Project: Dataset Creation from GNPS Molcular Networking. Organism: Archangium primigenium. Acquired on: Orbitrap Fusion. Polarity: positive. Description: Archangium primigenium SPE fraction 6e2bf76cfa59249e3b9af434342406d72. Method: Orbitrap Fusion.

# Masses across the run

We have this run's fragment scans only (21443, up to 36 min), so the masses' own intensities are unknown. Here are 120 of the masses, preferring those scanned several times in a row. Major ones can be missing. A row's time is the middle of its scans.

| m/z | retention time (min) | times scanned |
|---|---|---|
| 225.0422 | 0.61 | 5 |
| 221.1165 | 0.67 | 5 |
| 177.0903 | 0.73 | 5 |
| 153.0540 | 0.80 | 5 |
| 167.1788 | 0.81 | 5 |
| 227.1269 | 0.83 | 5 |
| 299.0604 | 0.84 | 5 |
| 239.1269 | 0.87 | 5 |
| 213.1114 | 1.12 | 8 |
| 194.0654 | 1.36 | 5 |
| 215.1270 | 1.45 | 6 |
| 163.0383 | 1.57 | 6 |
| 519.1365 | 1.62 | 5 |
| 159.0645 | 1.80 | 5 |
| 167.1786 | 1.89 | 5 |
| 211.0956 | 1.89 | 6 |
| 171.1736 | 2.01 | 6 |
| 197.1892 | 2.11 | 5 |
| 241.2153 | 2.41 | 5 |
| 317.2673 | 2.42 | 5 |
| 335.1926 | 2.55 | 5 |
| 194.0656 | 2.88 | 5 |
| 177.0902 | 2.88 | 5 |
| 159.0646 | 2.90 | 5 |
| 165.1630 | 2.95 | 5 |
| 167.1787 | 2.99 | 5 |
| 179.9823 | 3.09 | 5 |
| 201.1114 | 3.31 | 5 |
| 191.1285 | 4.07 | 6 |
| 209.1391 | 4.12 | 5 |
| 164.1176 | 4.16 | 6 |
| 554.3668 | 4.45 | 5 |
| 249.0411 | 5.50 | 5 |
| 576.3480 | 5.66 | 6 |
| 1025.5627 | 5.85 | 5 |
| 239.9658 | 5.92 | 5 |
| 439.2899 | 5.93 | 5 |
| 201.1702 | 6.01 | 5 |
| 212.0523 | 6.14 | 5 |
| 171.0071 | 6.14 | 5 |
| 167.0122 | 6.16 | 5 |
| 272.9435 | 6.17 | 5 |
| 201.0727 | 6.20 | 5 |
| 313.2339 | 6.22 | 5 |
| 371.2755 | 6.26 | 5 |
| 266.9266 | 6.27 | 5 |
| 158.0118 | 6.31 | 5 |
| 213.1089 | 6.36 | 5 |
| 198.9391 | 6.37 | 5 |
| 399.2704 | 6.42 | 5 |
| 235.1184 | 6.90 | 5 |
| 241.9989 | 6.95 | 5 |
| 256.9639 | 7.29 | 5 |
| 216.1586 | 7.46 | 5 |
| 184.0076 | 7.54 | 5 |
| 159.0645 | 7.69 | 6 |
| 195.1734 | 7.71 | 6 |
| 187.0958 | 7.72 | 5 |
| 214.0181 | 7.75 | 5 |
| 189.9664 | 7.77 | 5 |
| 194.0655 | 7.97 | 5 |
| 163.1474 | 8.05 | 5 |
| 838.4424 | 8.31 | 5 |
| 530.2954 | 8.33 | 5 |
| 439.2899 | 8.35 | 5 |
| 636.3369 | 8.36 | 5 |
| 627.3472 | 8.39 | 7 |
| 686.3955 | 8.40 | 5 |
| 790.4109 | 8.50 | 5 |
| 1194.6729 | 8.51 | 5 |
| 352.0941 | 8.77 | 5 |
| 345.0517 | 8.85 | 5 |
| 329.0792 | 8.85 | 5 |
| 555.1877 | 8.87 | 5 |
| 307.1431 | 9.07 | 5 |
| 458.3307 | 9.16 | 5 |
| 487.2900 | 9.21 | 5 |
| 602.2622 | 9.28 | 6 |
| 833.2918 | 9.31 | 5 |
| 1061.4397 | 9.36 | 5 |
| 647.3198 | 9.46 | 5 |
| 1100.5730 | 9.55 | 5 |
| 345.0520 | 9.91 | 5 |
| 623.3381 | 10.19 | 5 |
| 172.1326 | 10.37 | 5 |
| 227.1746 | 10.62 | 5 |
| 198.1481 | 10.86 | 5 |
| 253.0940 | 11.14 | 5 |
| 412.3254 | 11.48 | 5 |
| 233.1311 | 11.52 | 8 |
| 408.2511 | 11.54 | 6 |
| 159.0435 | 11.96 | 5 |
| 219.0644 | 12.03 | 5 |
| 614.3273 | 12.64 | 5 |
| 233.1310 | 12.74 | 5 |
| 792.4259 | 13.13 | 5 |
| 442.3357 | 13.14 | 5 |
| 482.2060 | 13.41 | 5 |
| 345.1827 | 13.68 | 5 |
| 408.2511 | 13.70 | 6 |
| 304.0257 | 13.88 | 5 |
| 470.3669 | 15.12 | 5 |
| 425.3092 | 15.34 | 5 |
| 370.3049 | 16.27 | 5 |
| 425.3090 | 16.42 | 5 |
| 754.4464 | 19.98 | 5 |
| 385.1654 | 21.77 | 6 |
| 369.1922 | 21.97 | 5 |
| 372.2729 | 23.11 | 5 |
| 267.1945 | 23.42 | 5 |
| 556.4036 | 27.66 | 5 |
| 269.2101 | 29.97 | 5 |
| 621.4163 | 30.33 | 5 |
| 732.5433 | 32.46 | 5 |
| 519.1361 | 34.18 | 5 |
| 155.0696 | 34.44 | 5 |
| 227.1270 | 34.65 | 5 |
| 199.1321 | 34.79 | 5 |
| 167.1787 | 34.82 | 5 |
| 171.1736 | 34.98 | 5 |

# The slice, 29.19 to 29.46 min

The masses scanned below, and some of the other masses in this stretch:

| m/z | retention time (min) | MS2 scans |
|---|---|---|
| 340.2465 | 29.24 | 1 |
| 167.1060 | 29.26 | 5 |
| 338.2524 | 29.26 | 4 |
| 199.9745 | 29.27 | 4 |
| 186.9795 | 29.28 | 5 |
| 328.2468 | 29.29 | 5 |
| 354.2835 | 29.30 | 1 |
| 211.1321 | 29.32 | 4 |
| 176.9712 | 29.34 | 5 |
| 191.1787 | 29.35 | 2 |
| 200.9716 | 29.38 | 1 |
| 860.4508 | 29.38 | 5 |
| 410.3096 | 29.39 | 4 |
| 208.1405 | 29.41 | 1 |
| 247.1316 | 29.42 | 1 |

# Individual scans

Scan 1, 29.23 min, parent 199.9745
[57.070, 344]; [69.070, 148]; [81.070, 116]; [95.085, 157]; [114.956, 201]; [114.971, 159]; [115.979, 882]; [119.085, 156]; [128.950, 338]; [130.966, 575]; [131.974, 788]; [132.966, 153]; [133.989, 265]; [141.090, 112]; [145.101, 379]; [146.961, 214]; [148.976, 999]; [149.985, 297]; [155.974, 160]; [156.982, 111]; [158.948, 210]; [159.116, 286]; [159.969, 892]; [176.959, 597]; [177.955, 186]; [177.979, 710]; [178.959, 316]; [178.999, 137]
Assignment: Likely inorganic or metal-containing ion. Confidence 0.80.

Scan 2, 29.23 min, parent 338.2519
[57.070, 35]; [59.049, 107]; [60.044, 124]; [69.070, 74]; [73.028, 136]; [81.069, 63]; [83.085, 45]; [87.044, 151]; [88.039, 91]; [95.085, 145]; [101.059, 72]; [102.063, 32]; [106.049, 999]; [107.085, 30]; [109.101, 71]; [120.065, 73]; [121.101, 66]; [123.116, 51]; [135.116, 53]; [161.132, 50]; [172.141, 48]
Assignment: Formula candidates: C16H36NO6+ 0.69. Assuming C16H36NO6+: peaks explained: 161.132 C12H17+, 135.116 C10H15+, 123.116 C9H15+, 121.101 C9H13+, 109.101 C8H13+, 101.059 C5H9O2+, 95.085 C7H11+, 87.044 C4H7O2+, 83.085 C6H11+, 81.069 C6H9+, 73.028 C3H5O2+, 69.070 C5H9+, 59.049 C3H7O+.

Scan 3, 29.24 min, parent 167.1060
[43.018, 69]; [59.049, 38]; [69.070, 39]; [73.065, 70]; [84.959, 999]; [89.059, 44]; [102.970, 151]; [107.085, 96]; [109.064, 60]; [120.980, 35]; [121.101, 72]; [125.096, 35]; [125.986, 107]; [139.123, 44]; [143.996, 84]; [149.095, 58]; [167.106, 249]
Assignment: Tentative composition C10H15O2+. Some main peaks are unassigned, so the spectrum may be mixed.

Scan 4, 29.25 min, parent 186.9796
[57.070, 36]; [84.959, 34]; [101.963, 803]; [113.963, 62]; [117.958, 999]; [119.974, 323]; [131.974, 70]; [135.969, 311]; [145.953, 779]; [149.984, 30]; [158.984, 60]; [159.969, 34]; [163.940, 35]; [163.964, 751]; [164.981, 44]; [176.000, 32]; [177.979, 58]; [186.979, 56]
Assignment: Likely inorganic or metal-containing ion. Confidence 0.80.

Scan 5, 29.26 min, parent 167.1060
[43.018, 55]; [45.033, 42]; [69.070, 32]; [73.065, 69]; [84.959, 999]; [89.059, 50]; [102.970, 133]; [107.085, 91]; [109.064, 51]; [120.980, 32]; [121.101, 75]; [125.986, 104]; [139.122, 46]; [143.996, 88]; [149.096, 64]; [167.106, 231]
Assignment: Tentative composition C10H15O2+. Some main peaks are unassigned, so the spectrum may be mixed.

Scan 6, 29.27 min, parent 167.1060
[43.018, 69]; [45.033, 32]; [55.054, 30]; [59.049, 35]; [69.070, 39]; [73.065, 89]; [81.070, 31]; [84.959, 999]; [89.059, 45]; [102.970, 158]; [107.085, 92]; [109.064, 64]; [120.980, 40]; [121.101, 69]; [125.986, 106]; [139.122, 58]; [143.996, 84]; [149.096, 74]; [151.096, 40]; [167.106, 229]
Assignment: Ion C10H15O2+, likely [M+H]+ of C10H14O2; structure open. Some main peaks are unassigned, so the spectrum may be mixed.

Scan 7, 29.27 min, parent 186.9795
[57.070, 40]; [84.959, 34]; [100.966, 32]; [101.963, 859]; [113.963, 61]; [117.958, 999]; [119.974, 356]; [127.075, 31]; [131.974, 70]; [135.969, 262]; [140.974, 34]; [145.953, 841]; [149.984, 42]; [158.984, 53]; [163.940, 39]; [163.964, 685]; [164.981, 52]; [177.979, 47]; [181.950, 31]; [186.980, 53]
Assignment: Likely inorganic or metal-containing ion. Confidence 0.80.

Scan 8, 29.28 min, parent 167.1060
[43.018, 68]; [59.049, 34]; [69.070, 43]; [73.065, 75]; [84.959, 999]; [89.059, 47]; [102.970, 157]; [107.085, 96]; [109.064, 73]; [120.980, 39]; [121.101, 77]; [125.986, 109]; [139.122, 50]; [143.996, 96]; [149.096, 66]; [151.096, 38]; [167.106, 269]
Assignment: Tentative composition C10H15O2+. Some main peaks are unassigned, so the spectrum may be mixed.

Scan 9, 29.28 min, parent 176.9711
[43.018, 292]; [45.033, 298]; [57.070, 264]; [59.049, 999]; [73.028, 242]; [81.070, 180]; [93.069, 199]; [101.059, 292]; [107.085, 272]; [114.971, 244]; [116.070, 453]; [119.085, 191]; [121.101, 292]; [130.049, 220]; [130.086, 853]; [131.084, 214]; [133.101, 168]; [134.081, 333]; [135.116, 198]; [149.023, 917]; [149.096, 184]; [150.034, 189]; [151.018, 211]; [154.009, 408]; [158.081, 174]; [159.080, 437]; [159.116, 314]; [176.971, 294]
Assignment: Not annotated.

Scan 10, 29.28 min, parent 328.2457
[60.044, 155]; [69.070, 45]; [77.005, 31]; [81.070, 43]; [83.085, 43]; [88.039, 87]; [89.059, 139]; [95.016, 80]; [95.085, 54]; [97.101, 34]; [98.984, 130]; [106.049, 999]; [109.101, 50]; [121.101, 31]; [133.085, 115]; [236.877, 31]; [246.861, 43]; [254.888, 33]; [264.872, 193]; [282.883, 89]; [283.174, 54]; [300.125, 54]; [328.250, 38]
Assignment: Ion C18H34NO4+, likely [M+H]+ of C18H33NO4; structure open. Confidence 0.98. Likely class: Carboxylic acids and derivatives.
Peaks:
  60.044 C2H6NO+
  69.070 C5H9+
  81.070 C6H9+
  83.085 C6H11+
  88.039 C3H6NO2+
  95.085 C7H11+
  106.049 C3H8NO3+
  109.101 C8H13+
  328.250 precursor

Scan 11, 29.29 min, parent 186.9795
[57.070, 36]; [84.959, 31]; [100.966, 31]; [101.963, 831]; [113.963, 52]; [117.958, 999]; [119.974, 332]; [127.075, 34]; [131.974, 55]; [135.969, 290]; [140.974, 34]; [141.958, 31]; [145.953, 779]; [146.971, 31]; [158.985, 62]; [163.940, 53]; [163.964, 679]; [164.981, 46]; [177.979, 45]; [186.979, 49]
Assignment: Likely inorganic or metal-containing ion. Confidence 0.80.

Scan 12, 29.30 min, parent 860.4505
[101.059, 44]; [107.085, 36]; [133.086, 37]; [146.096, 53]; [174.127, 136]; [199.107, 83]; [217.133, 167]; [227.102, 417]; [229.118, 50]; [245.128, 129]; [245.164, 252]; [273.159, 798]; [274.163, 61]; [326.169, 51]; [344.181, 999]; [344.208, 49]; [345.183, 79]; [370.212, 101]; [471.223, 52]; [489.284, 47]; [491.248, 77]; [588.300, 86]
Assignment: Small ions: 174.127 C12H16N+, 146.096 C10H12N+.

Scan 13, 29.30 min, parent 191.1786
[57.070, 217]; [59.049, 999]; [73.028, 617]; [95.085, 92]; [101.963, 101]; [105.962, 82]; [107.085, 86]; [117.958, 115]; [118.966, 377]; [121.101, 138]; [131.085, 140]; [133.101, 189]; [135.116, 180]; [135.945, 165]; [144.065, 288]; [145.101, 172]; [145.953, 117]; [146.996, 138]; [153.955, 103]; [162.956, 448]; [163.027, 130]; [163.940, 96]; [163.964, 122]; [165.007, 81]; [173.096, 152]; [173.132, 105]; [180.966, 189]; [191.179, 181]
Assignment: Tentative composition C14H23+. This spectrum alone may not be enough to confirm it. Some main peaks are unassigned, so the spectrum may be mixed.

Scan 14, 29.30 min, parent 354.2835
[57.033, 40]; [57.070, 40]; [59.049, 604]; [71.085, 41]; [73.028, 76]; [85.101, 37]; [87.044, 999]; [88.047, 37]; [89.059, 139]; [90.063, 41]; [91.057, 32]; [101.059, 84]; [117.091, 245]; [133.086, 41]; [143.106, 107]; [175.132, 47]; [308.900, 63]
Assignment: Ion C17H40NO6+, likely [M+NH4]+ of C17H36O6; structure open. Confidence 0.82. Likely class: Organooxygen compounds.
Possible structures for C17H36O6 [M+NH4]+ (probability):
  10% CCOCC(C)OCC(C)OCC(C)OCC(C)OCC(C)O
  4% CCOC(C)COC(C)COC(C)COC(C)COC(C)CO
  86% other
Peaks:
  57.033 C3H5O+
  57.070 C4H9+
  59.049 C3H7O+
  71.085 C5H11+
  73.028 C3H5O2+
  87.044 C4H7O2+
  89.059 C4H9O2+
  101.059 C5H9O2+
  117.091 C6H13O2+
  133.086 C6H13O3+
  143.106 C8H15O2+
  175.132 C9H19O3+

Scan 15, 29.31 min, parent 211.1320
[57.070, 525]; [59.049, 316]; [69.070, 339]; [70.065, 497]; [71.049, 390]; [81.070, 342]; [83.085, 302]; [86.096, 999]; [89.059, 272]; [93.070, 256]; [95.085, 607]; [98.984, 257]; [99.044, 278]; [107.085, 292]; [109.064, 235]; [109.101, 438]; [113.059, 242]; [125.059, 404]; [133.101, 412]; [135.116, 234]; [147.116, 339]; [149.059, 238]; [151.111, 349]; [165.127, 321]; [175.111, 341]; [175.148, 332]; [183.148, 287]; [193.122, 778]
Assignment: Mass differences fit H2O to 193.122, 2 H2O to 175.111, C2H4O2 to 151.111, CH2O2 + H2O to 147.116. Small ions: 165.127 C11H17O+, 151.111 C10H15O+, 147.116 C11H15+, 135.116 C10H15+, 133.101 C10H13+, 125.059 C7H9O2+, 113.059 C6H9O2+, 109.101 C8H13+, 109.064 C7H9O+, 107.085 C8H11+, 99.044 C5H7O2+, 95.085 C7H11+, 93.070 C7H9+, 89.059 C4H9O2+, 86.096 C5H12N+, 83.085 C6H11+, 81.070 C6H9+, 71.049 C4H7O+, 69.070 C5H9+, 59.049 C3H7O+, 57.070 C4H9+. Commonly read as 89.059 (polyethylene glycol unit), 86.096 (leucine or isoleucine immonium), though other structures fit.

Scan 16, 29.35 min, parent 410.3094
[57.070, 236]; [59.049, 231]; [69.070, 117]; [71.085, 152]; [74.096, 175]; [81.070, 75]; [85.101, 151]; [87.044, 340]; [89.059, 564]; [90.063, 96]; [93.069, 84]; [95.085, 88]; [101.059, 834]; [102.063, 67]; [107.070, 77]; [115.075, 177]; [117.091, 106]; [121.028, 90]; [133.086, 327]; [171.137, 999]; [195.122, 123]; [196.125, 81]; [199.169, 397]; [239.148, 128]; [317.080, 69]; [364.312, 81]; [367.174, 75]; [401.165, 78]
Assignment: Ion C20H44NO7+, likely [M+NH4]+ of C20H40O7; structure open. Confidence 0.87.
Peaks:
  57.070 C4H9+
  59.049 C3H7O+
  69.070 C5H9+
  71.085 C5H11+
  81.070 C6H9+
  85.101 C6H13+
  87.044 C4H7O2+
  89.059 C4H9O2+
  93.069 C7H9+
  95.085 C7H11+
  101.059 C5H9O2+
  107.070 C4H11O3+
  115.075 C6H11O2+
  117.091 C6H13O2+
  121.028 C7H5O2+
  133.086 C6H13O3+
  171.137 C10H19O2+
  195.122 C8H19O5+
  199.169 C12H23O2+
  239.148 C10H23O6+

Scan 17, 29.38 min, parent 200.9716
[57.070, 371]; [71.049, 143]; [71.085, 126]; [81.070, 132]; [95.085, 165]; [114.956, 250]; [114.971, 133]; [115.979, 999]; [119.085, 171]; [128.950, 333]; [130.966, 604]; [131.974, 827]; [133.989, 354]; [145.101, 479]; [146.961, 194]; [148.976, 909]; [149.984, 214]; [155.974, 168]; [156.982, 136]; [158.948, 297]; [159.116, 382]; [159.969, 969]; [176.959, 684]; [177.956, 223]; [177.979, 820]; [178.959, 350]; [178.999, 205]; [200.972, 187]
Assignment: Likely inorganic or metal-containing ion. Confidence 0.80.

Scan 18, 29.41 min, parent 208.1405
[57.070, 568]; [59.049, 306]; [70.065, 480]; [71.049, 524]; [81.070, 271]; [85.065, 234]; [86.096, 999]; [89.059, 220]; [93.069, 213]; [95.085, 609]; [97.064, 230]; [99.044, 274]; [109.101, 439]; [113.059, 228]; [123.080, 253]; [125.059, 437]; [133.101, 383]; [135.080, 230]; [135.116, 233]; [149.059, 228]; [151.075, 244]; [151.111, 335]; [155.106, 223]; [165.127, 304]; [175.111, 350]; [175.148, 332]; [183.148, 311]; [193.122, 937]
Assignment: Small ions: 109.101 C8H13+, 97.064 C6H9O+, 95.085 C7H11+, 86.096 C5H12N+, 85.065 C5H9O+, 81.070 C6H9+, 71.049 C4H7O+, 70.065 C4H8N+, 59.049 C3H7O+, 57.070 C4H9+. Commonly read as 86.096 (leucine or isoleucine immonium), 70.065 (proline immonium), though other structures fit.

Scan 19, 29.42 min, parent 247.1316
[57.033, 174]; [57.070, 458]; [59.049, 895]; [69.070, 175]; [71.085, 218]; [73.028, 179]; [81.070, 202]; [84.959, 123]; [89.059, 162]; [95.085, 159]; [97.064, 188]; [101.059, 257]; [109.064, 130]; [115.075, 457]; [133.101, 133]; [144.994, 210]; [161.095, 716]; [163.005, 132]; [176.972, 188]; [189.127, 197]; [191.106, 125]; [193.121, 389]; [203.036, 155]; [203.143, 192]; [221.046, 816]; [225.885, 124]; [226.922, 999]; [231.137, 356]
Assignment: Tentative composition C15H19O3+. Confidence 0.89.
Peaks:
  57.033 C3H5O+
  57.070 C4H9+
  59.049 C3H7O+
  69.070 C5H9+
  71.085 C5H11+
  73.028 C3H5O2+
  81.070 C6H9+
  95.085 C7H11+
  97.064 C6H9O+
  101.059 C5H9O2+
  109.064 C7H9O+
  115.075 C6H11O2+
  133.101 C10H13+
  161.095 C11H13O+ loss of C4H6O2
  189.127 C13H17O+ loss of C2H2O2
  191.106 C12H15O2+ loss of C3H4O
  193.121 C12H17O2+ loss of C3H2O
  203.143 C14H19O+ loss of CO2

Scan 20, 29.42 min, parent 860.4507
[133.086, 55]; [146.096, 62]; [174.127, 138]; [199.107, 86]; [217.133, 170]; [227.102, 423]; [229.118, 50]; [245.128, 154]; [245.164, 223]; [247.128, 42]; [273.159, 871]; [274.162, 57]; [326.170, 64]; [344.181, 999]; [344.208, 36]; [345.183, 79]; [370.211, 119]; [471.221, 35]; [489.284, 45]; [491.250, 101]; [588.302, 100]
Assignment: Small ions: 174.127 C12H16N+, 146.096 C10H12N+, 133.086 C6H13O3+.

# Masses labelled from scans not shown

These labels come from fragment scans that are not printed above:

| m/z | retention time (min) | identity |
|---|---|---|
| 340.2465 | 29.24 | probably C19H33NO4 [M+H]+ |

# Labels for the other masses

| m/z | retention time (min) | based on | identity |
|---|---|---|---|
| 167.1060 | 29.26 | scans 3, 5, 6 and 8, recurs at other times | probably C10H14O2 [M+H]+ (the spectrum may be mixed) (perhaps background, or a peak's tail) |
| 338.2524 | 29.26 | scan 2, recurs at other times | unknown (perhaps background, or a peak's tail) |
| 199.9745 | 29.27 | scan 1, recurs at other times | probably an inorganic or metal-containing ion (perhaps background, or a peak's tail) |
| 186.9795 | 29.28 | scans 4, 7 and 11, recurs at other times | probably an inorganic or metal-containing ion (perhaps background, or a peak's tail) |
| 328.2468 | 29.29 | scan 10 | probably C18H33NO4 [M+H]+ |
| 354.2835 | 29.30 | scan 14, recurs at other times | probably C17H36O6 [M+NH4]+ (perhaps background, or a peak's tail) |
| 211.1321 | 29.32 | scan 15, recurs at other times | unknown (perhaps background, or a peak's tail) |
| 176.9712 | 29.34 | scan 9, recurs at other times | unknown (perhaps background, or a peak's tail) |
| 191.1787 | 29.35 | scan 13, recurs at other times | tentatively C14H23+ (the spectrum may be mixed) (perhaps background, or a peak's tail) |
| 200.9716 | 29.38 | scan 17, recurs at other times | probably an inorganic or metal-containing ion (perhaps background, or a peak's tail) |
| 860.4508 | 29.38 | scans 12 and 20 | unknown |
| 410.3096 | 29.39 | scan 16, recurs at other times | probably C20H40O7 [M+NH4]+ (perhaps background, or a peak's tail) |
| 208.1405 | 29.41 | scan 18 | unknown |
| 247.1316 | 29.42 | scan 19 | tentatively C15H19O3+ |